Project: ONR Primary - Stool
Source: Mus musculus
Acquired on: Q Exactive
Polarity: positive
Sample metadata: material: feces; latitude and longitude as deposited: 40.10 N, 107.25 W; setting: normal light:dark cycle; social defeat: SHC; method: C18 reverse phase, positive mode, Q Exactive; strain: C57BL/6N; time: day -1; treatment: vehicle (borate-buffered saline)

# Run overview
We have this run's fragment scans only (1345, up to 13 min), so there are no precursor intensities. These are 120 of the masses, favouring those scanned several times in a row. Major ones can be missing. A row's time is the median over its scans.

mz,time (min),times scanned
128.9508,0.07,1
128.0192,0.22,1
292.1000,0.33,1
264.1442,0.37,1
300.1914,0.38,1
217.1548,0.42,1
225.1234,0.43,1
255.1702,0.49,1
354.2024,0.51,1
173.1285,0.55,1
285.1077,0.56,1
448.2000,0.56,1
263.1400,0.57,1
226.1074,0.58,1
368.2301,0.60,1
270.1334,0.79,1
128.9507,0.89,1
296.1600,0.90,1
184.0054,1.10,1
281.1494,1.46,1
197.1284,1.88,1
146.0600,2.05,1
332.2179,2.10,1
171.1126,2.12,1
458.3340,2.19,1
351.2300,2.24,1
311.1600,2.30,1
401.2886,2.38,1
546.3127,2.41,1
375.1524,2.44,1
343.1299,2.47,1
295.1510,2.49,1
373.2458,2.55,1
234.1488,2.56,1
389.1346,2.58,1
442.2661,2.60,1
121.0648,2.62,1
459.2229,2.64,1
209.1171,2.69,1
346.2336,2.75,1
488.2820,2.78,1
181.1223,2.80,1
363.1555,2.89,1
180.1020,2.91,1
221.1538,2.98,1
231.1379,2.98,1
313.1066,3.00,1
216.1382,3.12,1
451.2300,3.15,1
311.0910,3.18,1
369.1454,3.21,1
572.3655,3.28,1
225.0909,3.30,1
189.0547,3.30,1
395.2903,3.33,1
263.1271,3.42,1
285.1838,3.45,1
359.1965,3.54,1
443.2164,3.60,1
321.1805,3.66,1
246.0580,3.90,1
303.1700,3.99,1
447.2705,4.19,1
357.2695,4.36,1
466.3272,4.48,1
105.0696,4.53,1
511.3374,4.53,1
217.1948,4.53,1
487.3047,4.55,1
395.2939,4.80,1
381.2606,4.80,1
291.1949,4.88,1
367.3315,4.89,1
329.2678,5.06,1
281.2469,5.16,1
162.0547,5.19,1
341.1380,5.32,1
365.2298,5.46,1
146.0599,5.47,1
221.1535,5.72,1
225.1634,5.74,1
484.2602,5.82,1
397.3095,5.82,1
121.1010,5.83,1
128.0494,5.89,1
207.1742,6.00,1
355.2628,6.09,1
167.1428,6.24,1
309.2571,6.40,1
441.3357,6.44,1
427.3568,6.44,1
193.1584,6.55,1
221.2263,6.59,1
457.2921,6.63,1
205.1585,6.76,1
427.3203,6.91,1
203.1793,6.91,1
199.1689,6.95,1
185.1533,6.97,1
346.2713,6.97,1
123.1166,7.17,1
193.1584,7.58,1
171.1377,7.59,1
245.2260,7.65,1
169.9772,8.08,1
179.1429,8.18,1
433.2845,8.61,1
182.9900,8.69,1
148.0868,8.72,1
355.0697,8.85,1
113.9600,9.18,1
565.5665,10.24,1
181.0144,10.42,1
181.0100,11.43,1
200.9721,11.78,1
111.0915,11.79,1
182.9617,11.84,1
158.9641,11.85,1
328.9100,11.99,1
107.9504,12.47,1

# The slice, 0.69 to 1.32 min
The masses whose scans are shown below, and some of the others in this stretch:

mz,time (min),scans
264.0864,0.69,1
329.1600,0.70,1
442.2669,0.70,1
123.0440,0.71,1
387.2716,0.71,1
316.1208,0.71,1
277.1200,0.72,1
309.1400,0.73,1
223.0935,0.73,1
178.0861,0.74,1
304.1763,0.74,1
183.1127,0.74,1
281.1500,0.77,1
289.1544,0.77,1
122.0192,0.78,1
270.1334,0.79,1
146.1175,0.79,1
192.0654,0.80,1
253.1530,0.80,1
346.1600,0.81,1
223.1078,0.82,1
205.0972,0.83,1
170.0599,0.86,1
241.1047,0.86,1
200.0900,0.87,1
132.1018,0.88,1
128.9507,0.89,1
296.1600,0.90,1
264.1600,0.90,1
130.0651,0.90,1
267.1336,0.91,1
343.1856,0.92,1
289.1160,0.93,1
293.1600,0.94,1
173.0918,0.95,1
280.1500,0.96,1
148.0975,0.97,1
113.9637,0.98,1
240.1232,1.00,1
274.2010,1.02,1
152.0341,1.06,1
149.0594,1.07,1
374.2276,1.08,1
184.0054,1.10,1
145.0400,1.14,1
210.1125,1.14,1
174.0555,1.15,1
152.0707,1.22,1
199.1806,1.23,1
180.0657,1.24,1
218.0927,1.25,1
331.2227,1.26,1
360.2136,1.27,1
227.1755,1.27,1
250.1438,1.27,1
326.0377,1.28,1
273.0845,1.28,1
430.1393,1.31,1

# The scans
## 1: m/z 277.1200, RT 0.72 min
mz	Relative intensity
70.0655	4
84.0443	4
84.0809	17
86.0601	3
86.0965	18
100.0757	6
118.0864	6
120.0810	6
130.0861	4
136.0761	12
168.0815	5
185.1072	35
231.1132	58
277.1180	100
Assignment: Fragments with one fitting formula: 136.0761 C8H10NO+, 130.0861 C6H12NO2+, 120.0810 C8H10N+, 118.0864 C5H12NO2+, 100.0757 C5H10NO+, 86.0965 C5H12N+, 84.0809 C5H10N+, 84.0443 C4H6NO+, 70.0655 C4H8N+. Formula: undetermined. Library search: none.

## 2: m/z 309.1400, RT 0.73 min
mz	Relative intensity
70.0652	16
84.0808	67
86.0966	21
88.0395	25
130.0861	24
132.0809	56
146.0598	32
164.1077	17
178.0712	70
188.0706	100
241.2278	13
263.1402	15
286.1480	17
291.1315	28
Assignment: Fragments with one fitting formula: 132.0809 C9H10N+, 130.0861 C6H12NO2+, 88.0395 C3H6NO2+, 86.0966 C5H12N+, 84.0808 C5H10N+, 70.0652 C4H8N+. Formula: undetermined. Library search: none.

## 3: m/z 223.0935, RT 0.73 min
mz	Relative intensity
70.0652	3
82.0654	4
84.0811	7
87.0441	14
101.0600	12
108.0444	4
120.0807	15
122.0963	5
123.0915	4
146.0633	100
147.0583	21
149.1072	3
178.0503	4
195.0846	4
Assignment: Fragments with one fitting formula: 120.0807 C8H10N+, 101.0600 C5H9O2+, 87.0441 C4H7O2+. Formula candidates: C8H19N2OS2+ 0.11. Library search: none.

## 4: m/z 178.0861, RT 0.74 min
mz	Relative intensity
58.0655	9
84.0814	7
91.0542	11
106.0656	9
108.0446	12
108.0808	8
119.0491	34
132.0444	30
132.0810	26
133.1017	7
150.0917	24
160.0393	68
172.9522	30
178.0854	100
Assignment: Composition C10H12NO2+; not identified further.
Annotated peaks:
- 178.0854 C10H12NO2+ (precursor)
- 150.0917 C9H12NO+
- 132.0810 C9H10N+
- 132.0444 C8H6NO+
- 119.0491 C8H7O+
- 108.0808 C7H10N+
- 108.0446 C6H6NO+
- 106.0656 C7H8N+
- 91.0542 C7H7+
- 58.0655 C3H8N+

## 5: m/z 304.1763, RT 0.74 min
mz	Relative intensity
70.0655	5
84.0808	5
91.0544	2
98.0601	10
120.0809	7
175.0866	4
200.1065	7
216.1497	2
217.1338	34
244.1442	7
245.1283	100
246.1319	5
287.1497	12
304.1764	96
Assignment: [M+H]+ of C15H21N5O2; probably N=C(N)NCCCC1NC(=O)C(Cc2ccccc2)NC1=O or a near isomer.
Annotated peaks:
- 304.1764 C15H22N5O2+ (precursor)
- 287.1497 C15H19N4O2+
- 245.1283 C14H17N2O2+
- 244.1442 C14H18N3O+
- 217.1338 C13H17N2O+
- 200.1065 C13H14NO+
- 120.0809 C8H10N+
- 98.0601 C5H8NO+
- 84.0808 C5H10N+
- 70.0655 C4H8N+

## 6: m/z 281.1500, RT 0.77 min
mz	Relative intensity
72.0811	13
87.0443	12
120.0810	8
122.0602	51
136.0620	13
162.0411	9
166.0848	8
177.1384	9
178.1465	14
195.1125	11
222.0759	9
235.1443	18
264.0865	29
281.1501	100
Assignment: Mass differences fit CH2O2 to 235.1443, C3H9N to 222.0759. Fragments with one fitting formula: 136.0620 C5H6N5+, 122.0602 C7H8NO+, 120.0810 C8H10N+, 87.0443 C4H7O2+, 72.0811 C4H10N+. Formula: undetermined. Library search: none.

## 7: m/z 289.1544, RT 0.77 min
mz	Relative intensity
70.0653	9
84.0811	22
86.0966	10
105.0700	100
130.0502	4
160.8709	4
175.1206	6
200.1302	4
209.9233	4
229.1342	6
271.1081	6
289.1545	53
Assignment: Tentative composition C16H21N2O3+.
Annotated peaks:
- 289.1545 C16H21N2O3+ (precursor)
- 229.1342 C14H17N2O+
- 105.0700 C8H9+
- 86.0966 C5H12N+
- 84.0811 C5H10N+
- 70.0653 C4H8N+

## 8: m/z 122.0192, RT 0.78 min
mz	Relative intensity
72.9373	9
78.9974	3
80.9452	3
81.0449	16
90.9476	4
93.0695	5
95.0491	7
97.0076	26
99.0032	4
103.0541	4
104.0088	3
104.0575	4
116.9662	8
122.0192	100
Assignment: Mass differences fit H2O to 104.0088. Formula: undetermined. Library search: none.

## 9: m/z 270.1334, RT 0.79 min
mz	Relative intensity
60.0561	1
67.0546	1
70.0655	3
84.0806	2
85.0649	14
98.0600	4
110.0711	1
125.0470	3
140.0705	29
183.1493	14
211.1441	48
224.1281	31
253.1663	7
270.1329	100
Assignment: Tentative composition C13H20NO5+. This scan alone may not settle the call.
Annotated peaks:
- 270.1329 C13H20NO5+ (precursor)
- 224.1281 C12H18NO3+
- 140.0705 C7H10NO2+
- 98.0600 C5H8NO+
- 85.0649 C5H9O+
- 84.0806 C5H10N+
- 70.0655 C4H8N+
Ranked candidates for C13H19NO5 [M+H]+:
- 0.16 CC(C)C1C(=O)OC1C(=O)NC(CC1CC1)C(=O)O
- 0.08 CC(C=O)CCC(=O)OCCN1C(=O)CC(C)C1=O
- 0.04 CC(C)C1C(=O)OC1C(=O)NC(C(=O)O)C1CCC1
- 0.72 other

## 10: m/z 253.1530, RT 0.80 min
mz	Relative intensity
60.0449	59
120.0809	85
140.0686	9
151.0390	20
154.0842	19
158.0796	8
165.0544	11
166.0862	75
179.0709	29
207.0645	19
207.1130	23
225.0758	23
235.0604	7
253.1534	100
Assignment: Fragments with one fitting formula: 120.0809 C8H10N+, 60.0449 C2H6NO+. Formula: undetermined. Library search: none.

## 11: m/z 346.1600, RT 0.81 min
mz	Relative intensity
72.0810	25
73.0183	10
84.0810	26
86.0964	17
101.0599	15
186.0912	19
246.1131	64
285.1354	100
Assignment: Fragments with one fitting formula: 101.0599 C5H9O2+, 86.0964 C5H12N+, 84.0810 C5H10N+, 72.0810 C4H10N+. Formula: undetermined. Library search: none.

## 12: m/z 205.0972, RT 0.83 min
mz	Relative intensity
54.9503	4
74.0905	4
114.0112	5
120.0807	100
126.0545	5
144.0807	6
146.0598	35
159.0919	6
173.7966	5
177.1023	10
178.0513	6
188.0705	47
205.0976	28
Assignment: Composition C11H13N2O2+; not identified further.
Annotated peaks:
- 205.0976 C11H13N2O2+ (precursor)
- 188.0705 C11H10NO2+
- 177.1023 C10H13N2O+
- 159.0919 C10H11N2+
- 146.0598 C9H8NO+
- 144.0807 C10H10N+
- 126.0545 C6H8NO2+
- 120.0807 C8H10N+
Ranked candidates for C11H12N2O2 [M+H]+:
- 0.25 O=C1CNC(=O)C(Cc2ccccc2)N1
- 0.75 other

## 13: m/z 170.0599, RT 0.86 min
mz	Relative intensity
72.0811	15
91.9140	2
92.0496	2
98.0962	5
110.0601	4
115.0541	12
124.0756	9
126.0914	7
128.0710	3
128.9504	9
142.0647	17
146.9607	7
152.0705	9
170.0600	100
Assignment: Composition C11H8NO+; not identified further. Possibly formed in the source.

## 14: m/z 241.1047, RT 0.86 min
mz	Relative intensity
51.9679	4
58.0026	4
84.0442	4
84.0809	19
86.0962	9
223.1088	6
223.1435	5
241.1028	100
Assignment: Fragments with one fitting formula: 86.0962 C5H12N+, 84.0809 C5H10N+, 84.0442 C4H6NO+. Formula: undetermined. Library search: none.

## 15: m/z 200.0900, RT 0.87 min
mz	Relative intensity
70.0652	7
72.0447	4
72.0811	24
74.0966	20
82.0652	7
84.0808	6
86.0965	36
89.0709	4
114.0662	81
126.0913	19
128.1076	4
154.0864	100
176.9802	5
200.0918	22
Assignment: Tentative composition C7H15NNaO4+. This ion alone may not settle the call.

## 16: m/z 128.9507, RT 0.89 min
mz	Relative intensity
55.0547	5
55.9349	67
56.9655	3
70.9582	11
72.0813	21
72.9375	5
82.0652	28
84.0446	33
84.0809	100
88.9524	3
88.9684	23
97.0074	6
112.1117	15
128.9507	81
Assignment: Reads as inorganic or metal-containing ion.

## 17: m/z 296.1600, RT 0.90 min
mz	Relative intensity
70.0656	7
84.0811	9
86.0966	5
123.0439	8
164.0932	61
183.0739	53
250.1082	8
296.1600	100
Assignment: Tentative composition C14H22N3O4+. This ion alone may not settle the call.

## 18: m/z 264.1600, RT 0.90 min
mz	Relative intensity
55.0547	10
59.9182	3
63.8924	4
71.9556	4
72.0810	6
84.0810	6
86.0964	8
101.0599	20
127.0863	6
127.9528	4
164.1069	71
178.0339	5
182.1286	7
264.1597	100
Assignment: Composition C15H22NO3+; not identified further.
Annotated peaks:
- 264.1597 C15H22NO3+ (precursor)
- 164.1069 C10H14NO+
- 101.0599 C5H9O2+
- 86.0964 C5H12N+
- 84.0810 C5H10N+
- 72.0810 C4H10N+
- 55.0547 C4H7+

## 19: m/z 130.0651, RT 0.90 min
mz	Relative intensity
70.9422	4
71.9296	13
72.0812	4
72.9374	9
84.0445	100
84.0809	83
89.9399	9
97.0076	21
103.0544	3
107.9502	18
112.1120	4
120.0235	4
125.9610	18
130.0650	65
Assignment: Tentative composition C9H8N+. Possibly formed in the source. Much of the strong signal is not assigned to this ion.

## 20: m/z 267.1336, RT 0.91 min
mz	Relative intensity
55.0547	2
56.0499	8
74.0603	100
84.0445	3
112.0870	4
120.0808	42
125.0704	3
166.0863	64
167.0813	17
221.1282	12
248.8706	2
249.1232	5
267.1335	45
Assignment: Neutral formula C13H18N2O4 ([M+H]+); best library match H-Thr-Phe-OH, SMILES NC(C(=O)NC(Cc1ccccc1)C(=O)O)C(C)O.
Annotated peaks:
- 267.1335 C13H19N2O4+ (precursor)
- 249.1232 C13H17N2O3+
- 221.1282 C12H17N2O2+
- 166.0863 C9H12NO2+ from *NC(Cc1ccccc1)C(=O)O
- 120.0808 C8H10N+ phenylalanine immonium
- 84.0445 C4H6NO+
- 74.0603 C3H8NO+
- 56.0499 C3H6N+

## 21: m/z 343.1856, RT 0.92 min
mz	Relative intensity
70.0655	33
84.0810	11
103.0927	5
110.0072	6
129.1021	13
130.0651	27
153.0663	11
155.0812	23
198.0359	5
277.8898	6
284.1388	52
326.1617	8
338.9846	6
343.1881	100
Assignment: Tentatively NC(N)=NCCCC1NC(=O)C(Cc2c[nH]c3ccccc23)NC1=O or a related isomer (C17H22N6O2, [M+H]+).
Annotated peaks:
- 343.1881 C17H23N6O2+ (precursor)
- 326.1617 C17H20N5O2+
- 284.1388 C16H18N3O2+
- 155.0812 C7H11N2O2+
- 153.0663 C7H9N2O2+
- 130.0651 C9H8N+
- 129.1021 C6H13N2O+
- 84.0810 C5H10N+
- 70.0655 C4H8N+

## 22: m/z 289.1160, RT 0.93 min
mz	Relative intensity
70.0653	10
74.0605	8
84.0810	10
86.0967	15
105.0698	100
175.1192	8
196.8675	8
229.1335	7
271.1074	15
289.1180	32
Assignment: Comes out with scan 20, and together they fit one molecule, C13H18N2O4, as [M+H]+ there and [M+Na]+ here. Tentatively H-Thr-Phe-OH, CC(O)C(N)C(=O)NC(Cc1ccccc1)C(=O)O or a related isomer (C13H18N2O4, [M+Na]+). Class: Carboxylic acids and derivatives. This ion alone may not settle the call.
Annotated peaks:
- 289.1180 C13H18N2NaO4+ (precursor)
- 105.0698 C8H9+
- 86.0967 C5H12N+
- 84.0810 C5H10N+
- 74.0605 C3H8NO+
- 70.0653 C4H8N+

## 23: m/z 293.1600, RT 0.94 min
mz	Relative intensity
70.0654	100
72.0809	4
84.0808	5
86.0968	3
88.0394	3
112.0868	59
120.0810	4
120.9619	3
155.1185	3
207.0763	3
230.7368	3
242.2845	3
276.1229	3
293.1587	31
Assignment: Tentative composition C14H21N4O3+.
Annotated peaks:
- 293.1587 C14H21N4O3+ (precursor)
- 112.0868 C5H10N3+
- 84.0808 C5H10N+
- 72.0809 C4H10N+
- 70.0654 C4H8N+

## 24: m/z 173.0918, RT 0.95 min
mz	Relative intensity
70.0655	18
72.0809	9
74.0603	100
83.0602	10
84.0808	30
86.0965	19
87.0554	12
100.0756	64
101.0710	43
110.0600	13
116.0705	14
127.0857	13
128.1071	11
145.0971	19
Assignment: Composition C7H13N2O3+; not identified further.
Annotated peaks:
- 145.0971 C6H13N2O2+
- 127.0857 C6H11N2O+
- 116.0705 C5H10NO2+
- 110.0600 C6H8NO+
- 101.0710 C4H9N2O+
- 100.0756 C5H10NO+
- 87.0554 C3H7N2O+
- 86.0965 C5H12N+
- 84.0808 C5H10N+
- 83.0602 C4H7N2+
- 74.0603 C3H8NO+
- 72.0809 C4H10N+
- 70.0655 C4H8N+

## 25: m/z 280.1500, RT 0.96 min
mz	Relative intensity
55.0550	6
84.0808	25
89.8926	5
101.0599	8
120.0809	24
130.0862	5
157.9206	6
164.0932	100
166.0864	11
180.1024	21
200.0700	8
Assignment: Fragments with one fitting formula: 164.0932 C7H10N5+, 130.0862 C6H12NO2+, 101.0599 C5H9O2+, 84.0808 C5H10N+. Formula: undetermined. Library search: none.

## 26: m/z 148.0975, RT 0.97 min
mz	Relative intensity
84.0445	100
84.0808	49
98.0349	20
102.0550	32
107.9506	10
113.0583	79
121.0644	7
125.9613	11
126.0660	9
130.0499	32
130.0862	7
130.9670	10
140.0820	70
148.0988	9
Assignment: Mass differences fit C2H6O to 102.0550, CH2O2 + H2O to 84.0808. Fragments with one fitting formula: 130.0862 C6H12NO2+, 102.0550 C4H8NO2+, 84.0808 C5H10N+. Formula: undetermined. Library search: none.

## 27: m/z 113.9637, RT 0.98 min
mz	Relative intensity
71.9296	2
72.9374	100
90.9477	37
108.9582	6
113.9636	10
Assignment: Probably not a sample metabolite as such: iron adduct ion, FeC2H4NO+.

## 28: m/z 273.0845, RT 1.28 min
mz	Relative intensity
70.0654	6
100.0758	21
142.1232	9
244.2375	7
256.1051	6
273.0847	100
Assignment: Composition C12H14N2NaO4+; not identified further. This ion alone may not settle the call.
Annotated peaks:
- 273.0847 C12H14N2NaO4+ (precursor)
- 100.0758 C5H10NO+
- 70.0654 C4H8N+

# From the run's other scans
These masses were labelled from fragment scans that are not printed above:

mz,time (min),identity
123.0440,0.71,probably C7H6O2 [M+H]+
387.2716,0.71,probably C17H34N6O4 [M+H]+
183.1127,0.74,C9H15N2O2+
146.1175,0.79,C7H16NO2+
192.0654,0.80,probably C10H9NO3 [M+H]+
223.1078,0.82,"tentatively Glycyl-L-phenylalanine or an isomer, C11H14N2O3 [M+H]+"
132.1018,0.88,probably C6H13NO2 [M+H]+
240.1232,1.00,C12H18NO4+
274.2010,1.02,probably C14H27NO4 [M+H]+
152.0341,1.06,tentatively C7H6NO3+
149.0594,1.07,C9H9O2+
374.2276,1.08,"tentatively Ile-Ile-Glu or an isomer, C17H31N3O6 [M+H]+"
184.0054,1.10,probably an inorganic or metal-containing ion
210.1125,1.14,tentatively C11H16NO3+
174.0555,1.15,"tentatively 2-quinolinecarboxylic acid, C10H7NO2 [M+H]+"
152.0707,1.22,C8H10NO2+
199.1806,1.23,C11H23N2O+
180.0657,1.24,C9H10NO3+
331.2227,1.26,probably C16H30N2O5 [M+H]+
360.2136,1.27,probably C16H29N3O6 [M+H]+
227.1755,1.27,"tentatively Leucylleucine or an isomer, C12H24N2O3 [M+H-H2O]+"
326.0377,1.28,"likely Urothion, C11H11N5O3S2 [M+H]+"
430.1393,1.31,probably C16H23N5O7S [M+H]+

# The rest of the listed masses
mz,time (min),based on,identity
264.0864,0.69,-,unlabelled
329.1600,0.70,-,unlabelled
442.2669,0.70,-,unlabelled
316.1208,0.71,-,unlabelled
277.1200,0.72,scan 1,unlabelled
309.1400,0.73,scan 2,unlabelled
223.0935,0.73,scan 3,unlabelled
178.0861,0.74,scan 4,C10H12NO2+
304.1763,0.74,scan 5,"likely N=C(N)NCCCC1NC(=O)C(Cc2ccccc2)NC1=O or an isomer, C15H21N5O2 [M+H]+"
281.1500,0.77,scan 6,unlabelled
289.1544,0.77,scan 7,tentatively C16H21N2O3+
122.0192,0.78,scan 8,unlabelled
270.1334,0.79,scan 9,tentatively C13H20NO5+
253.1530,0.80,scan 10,unlabelled
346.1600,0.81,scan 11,unlabelled
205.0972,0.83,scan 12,C11H13N2O2+
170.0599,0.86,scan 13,probably C11H8NO+
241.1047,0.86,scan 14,unlabelled
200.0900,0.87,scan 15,tentatively C7H15NNaO4+
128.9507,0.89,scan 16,probably an inorganic or metal-containing ion
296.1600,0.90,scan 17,tentatively C14H22N3O4+
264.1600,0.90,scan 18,C15H22NO3+
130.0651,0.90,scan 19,tentatively C9H8N+ (the spectrum may be mixed)
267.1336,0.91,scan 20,"putatively H-Thr-Phe-OH, C13H18N2O4 [M+H]+"
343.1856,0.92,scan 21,"tentatively NC(N)=NCCCC1NC(=O)C(Cc2c[nH]c3ccccc23)NC1=O or an isomer, C17H22N6O2 [M+H]+"
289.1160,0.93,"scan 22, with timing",probably [M+Na]+ of the molecule that gives 267.1336 (putatively H-Thr-Phe-OH)
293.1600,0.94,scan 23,tentatively C14H21N4O3+
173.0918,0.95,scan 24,C7H13N2O3+
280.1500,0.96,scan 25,unlabelled
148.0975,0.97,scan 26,unlabelled
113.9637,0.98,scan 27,probably an iron adduct ion
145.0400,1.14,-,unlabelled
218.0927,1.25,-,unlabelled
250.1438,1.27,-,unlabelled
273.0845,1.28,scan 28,probably C12H14N2NaO4+

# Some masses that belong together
- At 0.91 min, 2 masses probably come from one molecule, putatively H-Thr-Phe-OH (C13H18N2O4): 267.1336 [M+H]+ and 289.1160 [M+Na]+.